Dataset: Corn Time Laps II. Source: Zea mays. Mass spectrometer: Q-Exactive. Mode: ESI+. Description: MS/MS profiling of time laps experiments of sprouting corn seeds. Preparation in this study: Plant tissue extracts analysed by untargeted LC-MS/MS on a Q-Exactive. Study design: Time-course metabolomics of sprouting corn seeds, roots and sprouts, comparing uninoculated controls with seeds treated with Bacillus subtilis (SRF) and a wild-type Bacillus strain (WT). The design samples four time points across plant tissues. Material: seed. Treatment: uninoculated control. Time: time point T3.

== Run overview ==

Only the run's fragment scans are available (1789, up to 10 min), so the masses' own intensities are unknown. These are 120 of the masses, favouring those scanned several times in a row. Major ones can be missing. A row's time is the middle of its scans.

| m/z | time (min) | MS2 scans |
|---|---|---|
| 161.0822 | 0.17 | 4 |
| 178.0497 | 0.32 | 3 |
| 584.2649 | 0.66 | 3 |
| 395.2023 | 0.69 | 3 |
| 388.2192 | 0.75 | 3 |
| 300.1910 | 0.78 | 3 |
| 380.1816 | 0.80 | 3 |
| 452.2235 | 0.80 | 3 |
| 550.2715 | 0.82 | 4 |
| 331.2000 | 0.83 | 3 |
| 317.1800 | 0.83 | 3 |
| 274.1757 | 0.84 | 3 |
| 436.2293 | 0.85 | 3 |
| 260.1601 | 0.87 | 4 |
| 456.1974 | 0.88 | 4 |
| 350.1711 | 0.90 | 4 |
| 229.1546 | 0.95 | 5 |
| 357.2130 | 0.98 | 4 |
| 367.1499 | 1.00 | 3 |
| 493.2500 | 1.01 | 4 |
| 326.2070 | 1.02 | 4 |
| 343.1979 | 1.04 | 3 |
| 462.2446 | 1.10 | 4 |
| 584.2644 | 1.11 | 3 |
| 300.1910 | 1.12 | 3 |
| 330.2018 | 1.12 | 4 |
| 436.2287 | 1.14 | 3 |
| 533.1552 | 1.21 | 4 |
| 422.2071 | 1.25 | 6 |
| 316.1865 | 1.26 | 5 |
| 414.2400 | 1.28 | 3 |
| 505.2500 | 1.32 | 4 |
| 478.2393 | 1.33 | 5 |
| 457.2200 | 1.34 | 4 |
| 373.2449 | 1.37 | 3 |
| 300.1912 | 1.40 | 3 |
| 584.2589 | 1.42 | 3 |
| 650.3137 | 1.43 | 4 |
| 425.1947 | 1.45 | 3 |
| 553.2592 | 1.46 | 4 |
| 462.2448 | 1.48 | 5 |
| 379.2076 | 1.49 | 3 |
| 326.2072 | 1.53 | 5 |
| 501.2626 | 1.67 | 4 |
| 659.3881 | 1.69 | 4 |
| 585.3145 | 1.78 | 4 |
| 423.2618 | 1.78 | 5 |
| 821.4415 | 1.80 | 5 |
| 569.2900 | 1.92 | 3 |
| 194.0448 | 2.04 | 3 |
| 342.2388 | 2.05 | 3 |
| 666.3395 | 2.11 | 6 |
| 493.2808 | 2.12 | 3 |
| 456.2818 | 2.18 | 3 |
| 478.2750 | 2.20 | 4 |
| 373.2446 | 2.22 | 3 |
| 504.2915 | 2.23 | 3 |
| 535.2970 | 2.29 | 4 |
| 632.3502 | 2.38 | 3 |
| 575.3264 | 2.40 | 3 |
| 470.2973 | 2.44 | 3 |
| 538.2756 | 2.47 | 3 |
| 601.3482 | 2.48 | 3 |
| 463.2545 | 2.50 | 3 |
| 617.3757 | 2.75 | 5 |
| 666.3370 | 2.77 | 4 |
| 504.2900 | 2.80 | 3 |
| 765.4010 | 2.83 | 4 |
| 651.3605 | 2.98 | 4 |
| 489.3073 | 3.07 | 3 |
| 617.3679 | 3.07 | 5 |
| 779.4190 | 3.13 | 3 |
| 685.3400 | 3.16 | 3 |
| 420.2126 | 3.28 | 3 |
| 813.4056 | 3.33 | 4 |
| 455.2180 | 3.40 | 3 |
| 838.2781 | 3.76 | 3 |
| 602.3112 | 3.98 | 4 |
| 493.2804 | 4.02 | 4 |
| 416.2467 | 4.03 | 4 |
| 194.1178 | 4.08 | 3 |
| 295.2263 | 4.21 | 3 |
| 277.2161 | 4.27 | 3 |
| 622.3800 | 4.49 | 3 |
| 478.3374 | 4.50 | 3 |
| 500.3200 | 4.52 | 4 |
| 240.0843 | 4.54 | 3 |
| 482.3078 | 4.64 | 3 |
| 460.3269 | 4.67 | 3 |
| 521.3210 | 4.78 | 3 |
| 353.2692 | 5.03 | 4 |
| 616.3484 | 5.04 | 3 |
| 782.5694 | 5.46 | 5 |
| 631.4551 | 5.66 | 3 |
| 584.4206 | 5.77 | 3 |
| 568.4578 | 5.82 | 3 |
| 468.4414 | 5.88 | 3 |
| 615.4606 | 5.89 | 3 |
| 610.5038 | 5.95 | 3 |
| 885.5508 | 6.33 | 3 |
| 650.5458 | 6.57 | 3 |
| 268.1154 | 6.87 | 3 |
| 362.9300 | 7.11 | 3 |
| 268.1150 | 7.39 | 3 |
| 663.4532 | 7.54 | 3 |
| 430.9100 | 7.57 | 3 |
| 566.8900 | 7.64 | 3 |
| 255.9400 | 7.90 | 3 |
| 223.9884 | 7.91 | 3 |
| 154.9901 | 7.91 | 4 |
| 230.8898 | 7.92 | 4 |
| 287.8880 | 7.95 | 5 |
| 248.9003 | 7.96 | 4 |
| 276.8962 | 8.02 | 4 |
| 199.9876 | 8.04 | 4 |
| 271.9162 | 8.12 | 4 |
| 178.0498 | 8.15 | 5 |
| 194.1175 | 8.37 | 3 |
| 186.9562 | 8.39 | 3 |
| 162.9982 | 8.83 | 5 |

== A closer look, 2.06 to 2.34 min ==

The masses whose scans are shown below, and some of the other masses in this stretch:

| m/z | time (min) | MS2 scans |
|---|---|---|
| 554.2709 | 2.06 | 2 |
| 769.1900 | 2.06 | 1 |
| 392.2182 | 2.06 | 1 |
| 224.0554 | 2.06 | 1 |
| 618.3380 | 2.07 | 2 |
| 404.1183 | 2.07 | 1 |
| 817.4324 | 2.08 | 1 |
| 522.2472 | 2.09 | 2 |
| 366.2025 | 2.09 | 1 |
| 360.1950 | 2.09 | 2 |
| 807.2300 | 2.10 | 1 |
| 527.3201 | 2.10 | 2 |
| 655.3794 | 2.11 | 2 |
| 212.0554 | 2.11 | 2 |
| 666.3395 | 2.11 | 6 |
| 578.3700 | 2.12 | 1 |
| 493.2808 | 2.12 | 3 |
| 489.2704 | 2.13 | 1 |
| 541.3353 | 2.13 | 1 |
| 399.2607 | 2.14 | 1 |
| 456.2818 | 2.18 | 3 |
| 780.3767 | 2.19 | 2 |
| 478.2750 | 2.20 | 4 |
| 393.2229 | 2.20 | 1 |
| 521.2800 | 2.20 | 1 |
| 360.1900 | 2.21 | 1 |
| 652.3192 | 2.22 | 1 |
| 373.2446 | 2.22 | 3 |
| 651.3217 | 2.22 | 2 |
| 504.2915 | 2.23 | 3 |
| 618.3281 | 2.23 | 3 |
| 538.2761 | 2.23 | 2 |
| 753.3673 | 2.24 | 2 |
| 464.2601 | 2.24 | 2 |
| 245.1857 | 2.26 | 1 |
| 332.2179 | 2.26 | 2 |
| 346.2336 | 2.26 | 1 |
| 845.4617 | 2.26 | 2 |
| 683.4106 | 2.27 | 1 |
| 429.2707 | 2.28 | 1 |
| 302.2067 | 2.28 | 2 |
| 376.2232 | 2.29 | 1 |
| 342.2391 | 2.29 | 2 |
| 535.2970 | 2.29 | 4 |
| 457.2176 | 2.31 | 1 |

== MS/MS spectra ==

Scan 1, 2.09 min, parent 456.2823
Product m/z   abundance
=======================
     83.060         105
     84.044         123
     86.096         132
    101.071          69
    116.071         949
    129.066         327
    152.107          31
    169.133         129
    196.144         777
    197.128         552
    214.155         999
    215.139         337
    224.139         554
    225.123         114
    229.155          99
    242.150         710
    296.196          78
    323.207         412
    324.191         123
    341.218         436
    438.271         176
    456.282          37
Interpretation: Tentatively Gln-Leu-Val-Pro, CC(C)CC(NC(=O)C(N)CCC(N)=O)C(=O)NC(C(=O)N1CCCC1C(=O)O)C(C)C or a related isomer (C21H37N5O6, [M+H]+). Estimated probability 0.51.
Assigned peaks: 83.060 = C4H7N2+; 84.044 = C4H6NO+; 86.096 = C5H12N+; 101.071 = C4H9N2O+; 116.071 = C5H10NO2+; 129.066 = C5H9N2O2+; 169.133 = C9H17N2O+; 196.144 = C10H18N3O+; 197.128 = C10H17N2O2+; 214.155 = C10H20N3O2+; 215.139 = C10H19N2O3+; 224.139 = C11H18N3O2+; 225.123 = C11H17N2O3+; 229.155 = C11H21N2O3+; 242.150 = C11H20N3O3+; 296.196 = C15H26N3O3+; 323.207 = C16H27N4O3+; 324.191 = C16H26N3O4+; 341.218 = C16H29N4O4+; 438.271 = C21H36N5O5+ (loss of H2O); 456.282 = precursor
Structure candidates for C21H37N5O6 [M+H]+, most likely first: Gln-Leu-Val-Pro, CC(C)CC(NC(=O)C(N)CCC(N)=O)C(=O)NC(C(=O)N1CCCC1C(=O)O)C(C)C (26%); CCC(C)C(NC(=O)C(N)CCC(N)=O)C(=O)NC(C(=O)N1CCCC1C(=O)O)C(C)C (in silico) (3%); other (71%)

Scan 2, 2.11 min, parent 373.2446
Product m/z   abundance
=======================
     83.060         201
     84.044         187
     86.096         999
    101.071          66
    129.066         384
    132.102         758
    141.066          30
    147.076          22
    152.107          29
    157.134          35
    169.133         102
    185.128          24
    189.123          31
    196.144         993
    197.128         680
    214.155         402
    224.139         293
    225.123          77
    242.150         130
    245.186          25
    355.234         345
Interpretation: Likely formula C17H32N4O5 ([M+H]+, ion C17H33N4O5+). Estimated probability 1.00. Likely class: Carboxylic acids and derivatives.
Assigned peaks: 83.060 = C4H7N2+; 84.044 = C4H6NO+; 86.096 = C5H12N+; 101.071 = C4H9N2O+; 129.066 = C5H9N2O2+; 132.102 = C6H14NO2+; 169.133 = C9H17N2O+; 196.144 = C10H18N3O+; 197.128 = C10H17N2O2+; 214.155 = C10H20N3O2+; 224.139 = C11H18N3O2+; 225.123 = C11H17N2O3+; 242.150 = C11H20N3O3+; 355.234 = C17H31N4O4+ (loss of H2O)
Structure candidates for C17H32N4O5 [M+H]+, most likely first: Gln-Ile-Leu, CCC(C)C(NC(=O)C(N)CCC(N)=O)C(=O)NC(CC(C)C)C(=O)O (13%); Gln-Leu-Leu, CC(C)CC(NC(=O)C(CC(C)C)NC(=O)C(N)CCC(N)=O)C(=O)O (12%); Gln-Leu-Ile, CCC(C)C(NC(=O)C(CC(C)C)NC(=O)C(N)CCC(N)=O)C(=O)O (8%); Gln-Ile-Ile, CCC(C)C(NC(=O)C(NC(=O)C(N)CCC(N)=O)C(C)CC)C(=O)O (6%); other (61%)

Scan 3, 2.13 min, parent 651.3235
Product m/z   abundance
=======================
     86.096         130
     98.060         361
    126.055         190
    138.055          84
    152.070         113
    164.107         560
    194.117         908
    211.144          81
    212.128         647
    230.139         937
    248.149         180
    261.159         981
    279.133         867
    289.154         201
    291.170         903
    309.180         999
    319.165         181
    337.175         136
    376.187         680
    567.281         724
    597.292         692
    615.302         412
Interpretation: Likely formula C31H46N4O11 ([M+H]+, ion C31H47N4O11+). Estimated probability 0.81.
Assigned peaks: 86.096 = C5H12N+; 98.060 = C5H8NO+; 126.055 = C6H8NO2+; 138.055 = C7H8NO2+; 152.070 = C8H10NO2+; 164.107 = C10H14NO+; 194.117 = C11H16NO2+; 211.144 = C11H19N2O2+; 212.128 = C11H18NO3+; 230.139 = C11H20NO4+; 248.149 = C11H22NO5+; 261.159 = C15H21N2O2+; 279.133 = C14H19N2O4+; 289.154 = C16H21N2O3+; 291.170 = C16H23N2O3+; 309.180 = C16H25N2O4+; 319.165 = C17H23N2O4+; 337.175 = C17H25N2O5+; 376.187 = C19H26N3O5+; 597.292 = C31H41N4O8+ (loss of 3 H2O); 615.302 = C31H43N4O9+ (loss of 2 H2O)

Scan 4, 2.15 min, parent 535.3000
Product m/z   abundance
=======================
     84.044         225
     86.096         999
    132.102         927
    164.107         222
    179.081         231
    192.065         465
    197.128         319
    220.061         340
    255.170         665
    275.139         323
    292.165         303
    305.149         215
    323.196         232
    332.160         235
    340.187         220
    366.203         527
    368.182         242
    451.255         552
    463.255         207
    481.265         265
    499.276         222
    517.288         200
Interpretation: Ranked ion formulas (unconfirmed): C28H43N2O8+, score 0.71. Top candidate: [M+H]+ of C28H42N2O8. Assuming C28H43N2O8+: assigned ions: 323.196 C17H27N2O4+, 305.149 C16H21N2O4+, 275.139 C15H19N2O3+, 255.170 C13H23N2O3+, 220.061 C11H10NO4+, 197.128 C10H17N2O2+, 192.065 C10H10NO3+, 179.081 C9H11N2O2+, 164.107 C10H14NO+, 132.102 C6H14NO2+, 86.096 C5H12N+, 84.044 C4H6NO+. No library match.

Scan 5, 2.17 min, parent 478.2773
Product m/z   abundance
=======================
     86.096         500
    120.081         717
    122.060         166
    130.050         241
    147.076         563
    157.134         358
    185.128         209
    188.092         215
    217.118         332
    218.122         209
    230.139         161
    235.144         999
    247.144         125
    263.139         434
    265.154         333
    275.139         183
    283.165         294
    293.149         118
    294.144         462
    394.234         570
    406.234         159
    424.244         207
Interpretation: Precursor loses 3 H2O to 424.244. Small ions: 157.134 C8H17N2O+, 147.076 C5H11N2O3+, 130.050 C5H8NO3+, 122.060 C7H8NO+, 120.081 C8H10N+, 86.096 C5H12N+. Possible markers: 120.081 (phenylalanine immonium), 86.096 (leucine or isoleucine immonium). Formula: undetermined. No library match.

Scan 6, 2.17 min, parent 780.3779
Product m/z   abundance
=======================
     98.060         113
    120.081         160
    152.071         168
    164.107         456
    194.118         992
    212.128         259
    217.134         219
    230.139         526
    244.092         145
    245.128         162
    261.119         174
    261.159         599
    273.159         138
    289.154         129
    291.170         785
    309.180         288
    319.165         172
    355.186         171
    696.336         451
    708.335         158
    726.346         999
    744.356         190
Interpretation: Precursor loses 2 H2O to 744.356, 3 H2O to 726.346. Small ions: 164.107 C10H14NO+, 152.071 C8H10NO2+, 120.081 C8H10N+, 98.060 C5H8NO+. Possible markers: 120.081 (phenylalanine immonium). Formula: undetermined. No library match.

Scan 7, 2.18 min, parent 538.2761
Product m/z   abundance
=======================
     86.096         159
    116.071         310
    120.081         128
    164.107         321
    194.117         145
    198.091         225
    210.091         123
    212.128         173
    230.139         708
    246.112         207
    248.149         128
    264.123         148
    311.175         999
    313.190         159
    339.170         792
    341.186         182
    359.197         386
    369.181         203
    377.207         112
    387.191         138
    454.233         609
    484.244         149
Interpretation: Likely formula C26H39N3O9 ([M+H]+, ion C26H40N3O9+). Estimated probability 0.76.
Assigned peaks: 86.096 = C5H12N+; 116.071 = C5H10NO2+; 120.081 = C8H10N+; 164.107 = C10H14NO+; 194.117 = C11H16NO2+; 198.091 = C13H12NO+; 210.091 = C14H12NO+; 212.128 = C11H18NO3+; 230.139 = C11H20NO4+; 246.112 = C14H16NO3+; 248.149 = C11H22NO5+; 264.123 = C14H18NO4+; 311.175 = C19H23N2O2+; 313.190 = C19H25N2O2+; 341.186 = C20H25N2O3+; 359.197 = C20H27N2O4+; 377.207 = C20H29N2O5+; 387.191 = C21H27N2O5+; 454.233 = C25H32N3O5+; 484.244 = C26H34N3O6+ (loss of 3 H2O)
Structure candidates for C26H39N3O9 [M+H]+, most likely first: CC(C)CC(NCC(=O)C(O)C(O)C(O)CO)C(=O)NC(Cc1ccccc1)C(=O)N1CCCC1C(=O)O (in silico) (10%); other (90%)

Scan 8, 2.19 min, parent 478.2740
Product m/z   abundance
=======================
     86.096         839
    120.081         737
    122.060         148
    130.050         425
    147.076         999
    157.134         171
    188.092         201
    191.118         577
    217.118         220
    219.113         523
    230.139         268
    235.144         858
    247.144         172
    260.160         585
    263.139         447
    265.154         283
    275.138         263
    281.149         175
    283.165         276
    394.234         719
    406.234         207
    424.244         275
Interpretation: Precursor loses 3 H2O to 424.244. Small ions: 157.134 C8H17N2O+, 147.076 C5H11N2O3+, 130.050 C5H8NO3+, 122.060 C7H8NO+, 120.081 C8H10N+, 86.096 C5H12N+. Possible markers: 120.081 (phenylalanine immonium), 86.096 (leucine or isoleucine immonium). Formula: undetermined. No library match.

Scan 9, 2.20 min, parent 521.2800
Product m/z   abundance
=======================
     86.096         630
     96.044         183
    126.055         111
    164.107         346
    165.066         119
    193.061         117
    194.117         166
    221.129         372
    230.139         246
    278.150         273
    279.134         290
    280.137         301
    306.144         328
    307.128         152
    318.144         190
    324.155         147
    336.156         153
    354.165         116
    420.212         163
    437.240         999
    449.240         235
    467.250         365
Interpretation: Precursor loses 3 H2O to 467.250. Small ions: 164.107 C10H14NO+, 96.044 C5H6NO+, 86.096 C5H12N+. Possible markers: 86.096 (leucine or isoleucine immonium). Formula: undetermined. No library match.

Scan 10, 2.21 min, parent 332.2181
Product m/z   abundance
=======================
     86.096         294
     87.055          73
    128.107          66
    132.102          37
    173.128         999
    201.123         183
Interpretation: Likely formula C15H29N3O5 ([M+H]+, ion C15H30N3O5+). Estimated probability 1.00. Likely class: Carboxylic acids and derivatives.
Assigned peaks: 86.096 = C5H12N+; 87.055 = C3H7N2O+; 128.107 = C7H14NO+; 173.128 = C8H17N2O2+; 201.123 = C9H17N2O3+
Structure candidates for C15H29N3O5 [M+H]+, most likely first: Ser-Ile-Ile, CCC(C)C(NC(=O)C(NC(=O)C(N)CO)C(C)CC)C(=O)O (16%); Ser-Ile-Leu, CCC(C)C(NC(=O)C(N)CO)C(=O)NC(CC(C)C)C(=O)O (10%); Ser-Leu-Leu, CC(C)CC(NC(=O)C(CC(C)C)NC(=O)C(N)CO)C(=O)O (4%); Ser-Leu-Ile, CCC(C)C(NC(=O)C(CC(C)C)NC(=O)C(N)CO)C(=O)O (4%); other (66%)

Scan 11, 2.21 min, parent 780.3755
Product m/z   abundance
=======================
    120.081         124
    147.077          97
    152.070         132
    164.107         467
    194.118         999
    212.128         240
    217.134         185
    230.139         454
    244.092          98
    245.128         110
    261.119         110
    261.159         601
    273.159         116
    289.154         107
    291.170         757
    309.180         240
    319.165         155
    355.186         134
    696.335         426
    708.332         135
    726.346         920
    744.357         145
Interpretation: Precursor loses 2 H2O to 744.357, 3 H2O to 726.346. Small ions: 164.107 C10H14NO+, 147.077 C5H11N2O3+, 120.081 C8H10N+. Formula: undetermined. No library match.

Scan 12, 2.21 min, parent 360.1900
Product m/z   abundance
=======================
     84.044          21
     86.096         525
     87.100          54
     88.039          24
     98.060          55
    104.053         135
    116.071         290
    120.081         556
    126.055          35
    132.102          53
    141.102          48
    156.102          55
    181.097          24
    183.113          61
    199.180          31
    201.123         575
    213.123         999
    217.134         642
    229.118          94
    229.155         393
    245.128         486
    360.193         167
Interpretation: Likely formula C19H25N3O4 ([M+H]+, ion C19H26N3O4+). Estimated probability 0.76.
Assigned peaks: 86.096 = C5H12N+; 98.060 = C5H8NO+; 116.071 = C5H10NO2+; 120.081 = C8H10N+; 132.102 = C6H14NO2+; 141.102 = C7H13N2O+; 156.102 = C8H14NO2+; 183.113 = C9H15N2O2+; 201.123 = C9H17N2O3+; 213.123 = C10H17N2O3+; 217.134 = C13H17N2O+; 229.118 = C10H17N2O4+; 229.155 = C11H21N2O3+; 245.128 = C14H17N2O2+; 360.193 = precursor
Structure candidates for C19H25N3O4 [M+H]+, most likely first: Phe-Pro-Pro, NC(Cc1ccccc1)C(=O)N1CCCC1C(=O)N1CCCC1C(=O)O (26%); Pro-Phe-Pro, O=C(NC(Cc1ccccc1)C(=O)N1CCCC1C(=O)O)C1CCCN1 (7%); other (67%)

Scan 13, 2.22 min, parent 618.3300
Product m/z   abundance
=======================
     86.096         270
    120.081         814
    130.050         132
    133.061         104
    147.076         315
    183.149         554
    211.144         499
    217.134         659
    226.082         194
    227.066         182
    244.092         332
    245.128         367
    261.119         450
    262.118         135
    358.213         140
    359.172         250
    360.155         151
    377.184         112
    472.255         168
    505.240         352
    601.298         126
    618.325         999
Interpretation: Small ions: 147.076 C5H11N2O3+, 130.050 C5H8NO3+, 120.081 C8H10N+, 86.096 C5H12N+. Possible markers: 120.081 (phenylalanine immonium), 86.096 (leucine or isoleucine immonium). Formula: undetermined. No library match.

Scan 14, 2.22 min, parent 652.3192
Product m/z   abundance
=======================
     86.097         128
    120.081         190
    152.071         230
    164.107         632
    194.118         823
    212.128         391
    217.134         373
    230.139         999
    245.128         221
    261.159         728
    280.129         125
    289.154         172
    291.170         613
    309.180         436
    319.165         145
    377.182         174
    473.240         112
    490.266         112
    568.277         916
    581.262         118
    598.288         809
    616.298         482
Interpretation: Likely formula C30H45N5O11 ([M+H]+, ion C30H46N5O11+). Estimated probability 0.73.
Assigned peaks: 86.097 = C5H12N+; 120.081 = C8H10N+; 152.071 = C8H10NO2+; 164.107 = C10H14NO+; 194.118 = C11H16NO2+; 212.128 = C11H18NO3+; 217.134 = C13H17N2O+; 230.139 = C11H20NO4+; 245.128 = C14H17N2O2+; 261.159 = C15H21N2O2+; 280.129 = C13H18N3O4+; 289.154 = C16H21N2O3+; 291.170 = C16H23N2O3+; 309.180 = C16H25N2O4+; 319.165 = C17H23N2O4+; 490.266 = C24H36N5O6+; 581.262 = C30H37N4O8+; 598.288 = C30H40N5O8+ (loss of 3 H2O); 616.298 = C30H42N5O9+ (loss of 2 H2O)

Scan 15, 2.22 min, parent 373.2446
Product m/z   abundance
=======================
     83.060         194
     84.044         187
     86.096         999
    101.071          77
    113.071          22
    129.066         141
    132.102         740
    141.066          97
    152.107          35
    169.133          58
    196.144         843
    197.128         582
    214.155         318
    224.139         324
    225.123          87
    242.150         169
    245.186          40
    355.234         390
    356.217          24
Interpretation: Likely formula C17H32N4O5 ([M+H]+, ion C17H33N4O5+). Estimated probability 0.98.
Assigned peaks: 83.060 = C4H7N2+; 84.044 = C4H6NO+; 86.096 = C5H12N+; 101.071 = C4H9N2O+; 129.066 = C5H9N2O2+; 132.102 = C6H14NO2+; 141.066 = C6H9N2O2+; 169.133 = C9H17N2O+; 196.144 = C10H18N3O+; 197.128 = C10H17N2O2+; 214.155 = C10H20N3O2+; 224.139 = C11H18N3O2+; 225.123 = C11H17N2O3+; 242.150 = C11H20N3O3+; 245.186 = C12H25N2O3+; 355.234 = C17H31N4O4+ (loss of H2O)
Structure candidates for C17H32N4O5 [M+H]+, most likely first: Gln-Ile-Leu, CCC(C)C(NC(=O)C(N)CCC(N)=O)C(=O)NC(CC(C)C)C(=O)O (8%); Gln-Leu-Ile, CCC(C)C(NC(=O)C(CC(C)C)NC(=O)C(N)CCC(N)=O)C(=O)O (5%); Gln-Leu-Leu, CC(C)CC(NC(=O)C(CC(C)C)NC(=O)C(N)CCC(N)=O)C(=O)O (5%); other (82%)

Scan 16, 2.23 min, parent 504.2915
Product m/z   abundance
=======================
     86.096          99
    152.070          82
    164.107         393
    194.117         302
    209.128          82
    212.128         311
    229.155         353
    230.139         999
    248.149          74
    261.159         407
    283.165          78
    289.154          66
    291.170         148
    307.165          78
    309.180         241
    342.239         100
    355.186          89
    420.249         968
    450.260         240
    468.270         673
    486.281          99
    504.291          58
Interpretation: Best ion formula, uncertain: C23H42N3O9+. Estimated probability 0.56.
Assigned peaks: 86.096 = C5H12N+; 152.070 = C8H10NO2+; 164.107 = C10H14NO+; 194.117 = C11H16NO2+; 209.128 = C11H17N2O2+; 212.128 = C11H18NO3+; 229.155 = C11H21N2O3+; 230.139 = C11H20NO4+; 248.149 = C11H22NO5+; 261.159 = C15H21N2O2+; 283.165 = C14H23N2O4+; 309.180 = C16H25N2O4+; 342.239 = C17H32N3O4+; 355.186 = C17H27N2O6+; 420.249 = C22H34N3O5+; 450.260 = C23H36N3O6+ (loss of 3 H2O); 468.270 = C23H38N3O7+ (loss of 2 H2O); 486.281 = C23H40N3O8+ (loss of H2O); 504.291 = precursor

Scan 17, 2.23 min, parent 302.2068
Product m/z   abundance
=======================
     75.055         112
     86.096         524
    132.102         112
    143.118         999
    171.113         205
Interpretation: Likely formula C14H27N3O4 ([M+H]+, ion C14H28N3O4+). Estimated probability 0.99.
Assigned peaks: 75.055 = C2H7N2O+; 86.096 = C5H12N+; 132.102 = C6H14NO2+; 143.118 = C7H15N2O+; 171.113 = C8H15N2O2+
Structure candidates for C14H27N3O4 [M+H]+, most likely first: Gly-Ile-Ile, CCC(C)C(NC(=O)C(NC(=O)CN)C(C)CC)C(=O)O (17%); Gly-Leu-Ile, CCC(C)C(NC(=O)C(CC(C)C)NC(=O)CN)C(=O)O (5%); Gly-Ile-Leu, CCC(C)C(NC(=O)CN)C(=O)NC(CC(C)C)C(=O)O (4%); other (74%)

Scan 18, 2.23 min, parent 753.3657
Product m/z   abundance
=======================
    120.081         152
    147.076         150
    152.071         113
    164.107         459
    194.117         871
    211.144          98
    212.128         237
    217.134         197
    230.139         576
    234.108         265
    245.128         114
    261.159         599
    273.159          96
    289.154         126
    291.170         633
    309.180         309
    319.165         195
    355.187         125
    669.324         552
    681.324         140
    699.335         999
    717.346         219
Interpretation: Precursor loses 2 H2O to 717.346, 3 H2O to 699.335. Small ions: 147.076 C5H11N2O3+, 120.081 C8H10N+. Possible markers: 120.081 (phenylalanine immonium). Ranked ion formulas (unconfirmed): C33H57N2O17+, score 0.31. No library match.

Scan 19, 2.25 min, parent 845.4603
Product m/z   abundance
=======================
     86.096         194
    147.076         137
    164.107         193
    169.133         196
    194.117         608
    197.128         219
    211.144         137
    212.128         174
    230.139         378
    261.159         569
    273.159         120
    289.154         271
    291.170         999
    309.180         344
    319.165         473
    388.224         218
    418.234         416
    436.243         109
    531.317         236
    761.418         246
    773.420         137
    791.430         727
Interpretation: Precursor loses 3 H2O to 791.430. Small ions: 147.076 C5H11N2O3+, 86.096 C5H12N+. Possible markers: 86.096 (leucine or isoleucine immonium). Formula: undetermined. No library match.

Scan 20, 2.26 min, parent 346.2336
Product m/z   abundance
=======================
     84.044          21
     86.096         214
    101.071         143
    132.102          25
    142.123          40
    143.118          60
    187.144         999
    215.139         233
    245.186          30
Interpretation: Tentatively Thr-Ile-Leu, CCC(C)C(NC(=O)C(N)C(C)O)C(=O)NC(CC(C)C)C(=O)O or a related isomer (C16H31N3O5, [M+H]+). Estimated probability 0.51.
Assigned peaks: 86.096 = C5H12N+; 101.071 = C4H9N2O+; 143.118 = C7H15N2O+; 187.144 = C9H19N2O2+; 215.139 = C10H19N2O3+
Structure candidates for C16H31N3O5 [M+H]+, most likely first: Thr-Ile-Leu, CCC(C)C(NC(=O)C(N)C(C)O)C(=O)NC(CC(C)C)C(=O)O (9%); Thr-Ile-Ile, CCC(C)C(NC(=O)C(NC(=O)C(N)C(C)O)C(C)CC)C(=O)O (5%); Thr-Leu-Leu, CC(C)CC(NC(=O)C(CC(C)C)NC(=O)C(N)C(C)O)C(=O)O (5%); Thr-Leu-Ile, CCC(C)C(NC(=O)C(CC(C)C)NC(=O)C(N)C(C)O)C(=O)O (4%); other (77%)

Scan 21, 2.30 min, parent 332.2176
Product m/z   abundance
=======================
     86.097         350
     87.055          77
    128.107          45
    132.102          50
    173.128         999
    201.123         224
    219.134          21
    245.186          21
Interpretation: Likely formula C15H29N3O5 ([M+H]+, ion C15H30N3O5+). Estimated probability 1.00.
Assigned peaks: 86.097 = C5H12N+; 87.055 = C3H7N2O+; 128.107 = C7H14NO+; 132.102 = C6H14NO2+; 173.128 = C8H17N2O2+; 201.123 = C9H17N2O3+
Structure candidates for C15H29N3O5 [M+H]+, most likely first: Ser-Ile-Ile, CCC(C)C(NC(=O)C(NC(=O)C(N)CO)C(C)CC)C(=O)O (16%); Ser-Ile-Leu, CCC(C)C(NC(=O)C(N)CO)C(=O)NC(CC(C)C)C(=O)O (10%); Ser-Leu-Leu, CC(C)CC(NC(=O)C(CC(C)C)NC(=O)C(N)CO)C(=O)O (4%); Ser-Leu-Ile, CCC(C)C(NC(=O)C(CC(C)C)NC(=O)C(N)CO)C(=O)O (4%); other (66%)

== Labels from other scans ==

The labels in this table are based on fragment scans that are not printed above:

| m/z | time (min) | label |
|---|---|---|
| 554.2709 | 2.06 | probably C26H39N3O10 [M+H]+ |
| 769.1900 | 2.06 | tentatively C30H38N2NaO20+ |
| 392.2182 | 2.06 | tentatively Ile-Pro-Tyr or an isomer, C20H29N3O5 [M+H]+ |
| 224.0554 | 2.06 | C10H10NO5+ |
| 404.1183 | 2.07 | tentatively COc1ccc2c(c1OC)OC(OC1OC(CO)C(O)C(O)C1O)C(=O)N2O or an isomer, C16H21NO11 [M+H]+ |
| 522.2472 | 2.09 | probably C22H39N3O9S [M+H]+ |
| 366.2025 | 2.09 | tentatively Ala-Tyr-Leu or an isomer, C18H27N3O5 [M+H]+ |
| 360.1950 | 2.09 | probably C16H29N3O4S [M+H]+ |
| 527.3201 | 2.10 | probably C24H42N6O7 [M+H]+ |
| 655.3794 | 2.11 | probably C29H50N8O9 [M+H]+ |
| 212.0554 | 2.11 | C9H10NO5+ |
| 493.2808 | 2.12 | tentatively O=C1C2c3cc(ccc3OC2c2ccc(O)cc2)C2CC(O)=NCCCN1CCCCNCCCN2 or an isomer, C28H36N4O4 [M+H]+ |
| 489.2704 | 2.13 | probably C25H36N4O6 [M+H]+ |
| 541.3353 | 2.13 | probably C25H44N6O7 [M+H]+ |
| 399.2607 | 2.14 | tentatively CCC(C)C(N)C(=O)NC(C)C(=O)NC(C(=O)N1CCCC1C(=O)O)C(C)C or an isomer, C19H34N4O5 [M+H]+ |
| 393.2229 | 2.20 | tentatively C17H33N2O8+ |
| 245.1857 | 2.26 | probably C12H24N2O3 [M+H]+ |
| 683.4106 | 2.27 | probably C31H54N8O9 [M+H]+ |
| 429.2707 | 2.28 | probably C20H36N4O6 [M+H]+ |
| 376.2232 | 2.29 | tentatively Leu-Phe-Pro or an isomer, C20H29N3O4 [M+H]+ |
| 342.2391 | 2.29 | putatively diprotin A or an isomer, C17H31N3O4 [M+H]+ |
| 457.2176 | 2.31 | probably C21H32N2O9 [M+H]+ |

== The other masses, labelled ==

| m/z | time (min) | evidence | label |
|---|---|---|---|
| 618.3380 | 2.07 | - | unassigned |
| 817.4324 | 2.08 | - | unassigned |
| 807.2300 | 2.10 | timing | probably [2M+H]+ of the molecule that gives 404.1183 (C16H21NO11) |
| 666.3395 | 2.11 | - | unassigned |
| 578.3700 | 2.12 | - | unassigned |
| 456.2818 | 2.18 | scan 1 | tentatively Gln-Leu-Val-Pro or an isomer, C21H37N5O6 [M+H]+ |
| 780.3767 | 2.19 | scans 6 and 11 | unassigned |
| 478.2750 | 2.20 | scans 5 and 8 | unassigned |
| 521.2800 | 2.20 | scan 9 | unassigned |
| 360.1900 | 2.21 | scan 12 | probably C19H25N3O4 [M+H]+ |
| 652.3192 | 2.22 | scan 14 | probably C30H45N5O11 [M+H]+ |
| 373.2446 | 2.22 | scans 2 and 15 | probably C17H32N4O5 [M+H]+ |
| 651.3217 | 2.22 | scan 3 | probably C31H46N4O11 [M+H]+ |
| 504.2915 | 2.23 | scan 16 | tentatively C23H42N3O9+ |
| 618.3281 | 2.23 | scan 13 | unassigned |
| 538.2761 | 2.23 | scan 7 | probably C26H39N3O9 [M+H]+ |
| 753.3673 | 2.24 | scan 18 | unassigned |
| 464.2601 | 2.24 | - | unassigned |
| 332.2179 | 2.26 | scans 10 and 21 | probably C15H29N3O5 [M+H]+ |
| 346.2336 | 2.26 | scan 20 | tentatively Thr-Ile-Leu or an isomer, C16H31N3O5 [M+H]+ |
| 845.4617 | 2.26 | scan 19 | unassigned |
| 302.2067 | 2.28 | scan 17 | probably C14H27N3O4 [M+H]+ |
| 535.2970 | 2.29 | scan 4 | unassigned |

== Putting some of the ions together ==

- At 2.07 min, 2 masses probably come from one molecule, tentatively COc1ccc2c(c1OC)OC(OC1OC(CO)C(O)C(O)C1O)C(=O)N2O or an isomer (C16H21NO11): 404.1183 [M+H]+ and 807.2300 [2M+H]+.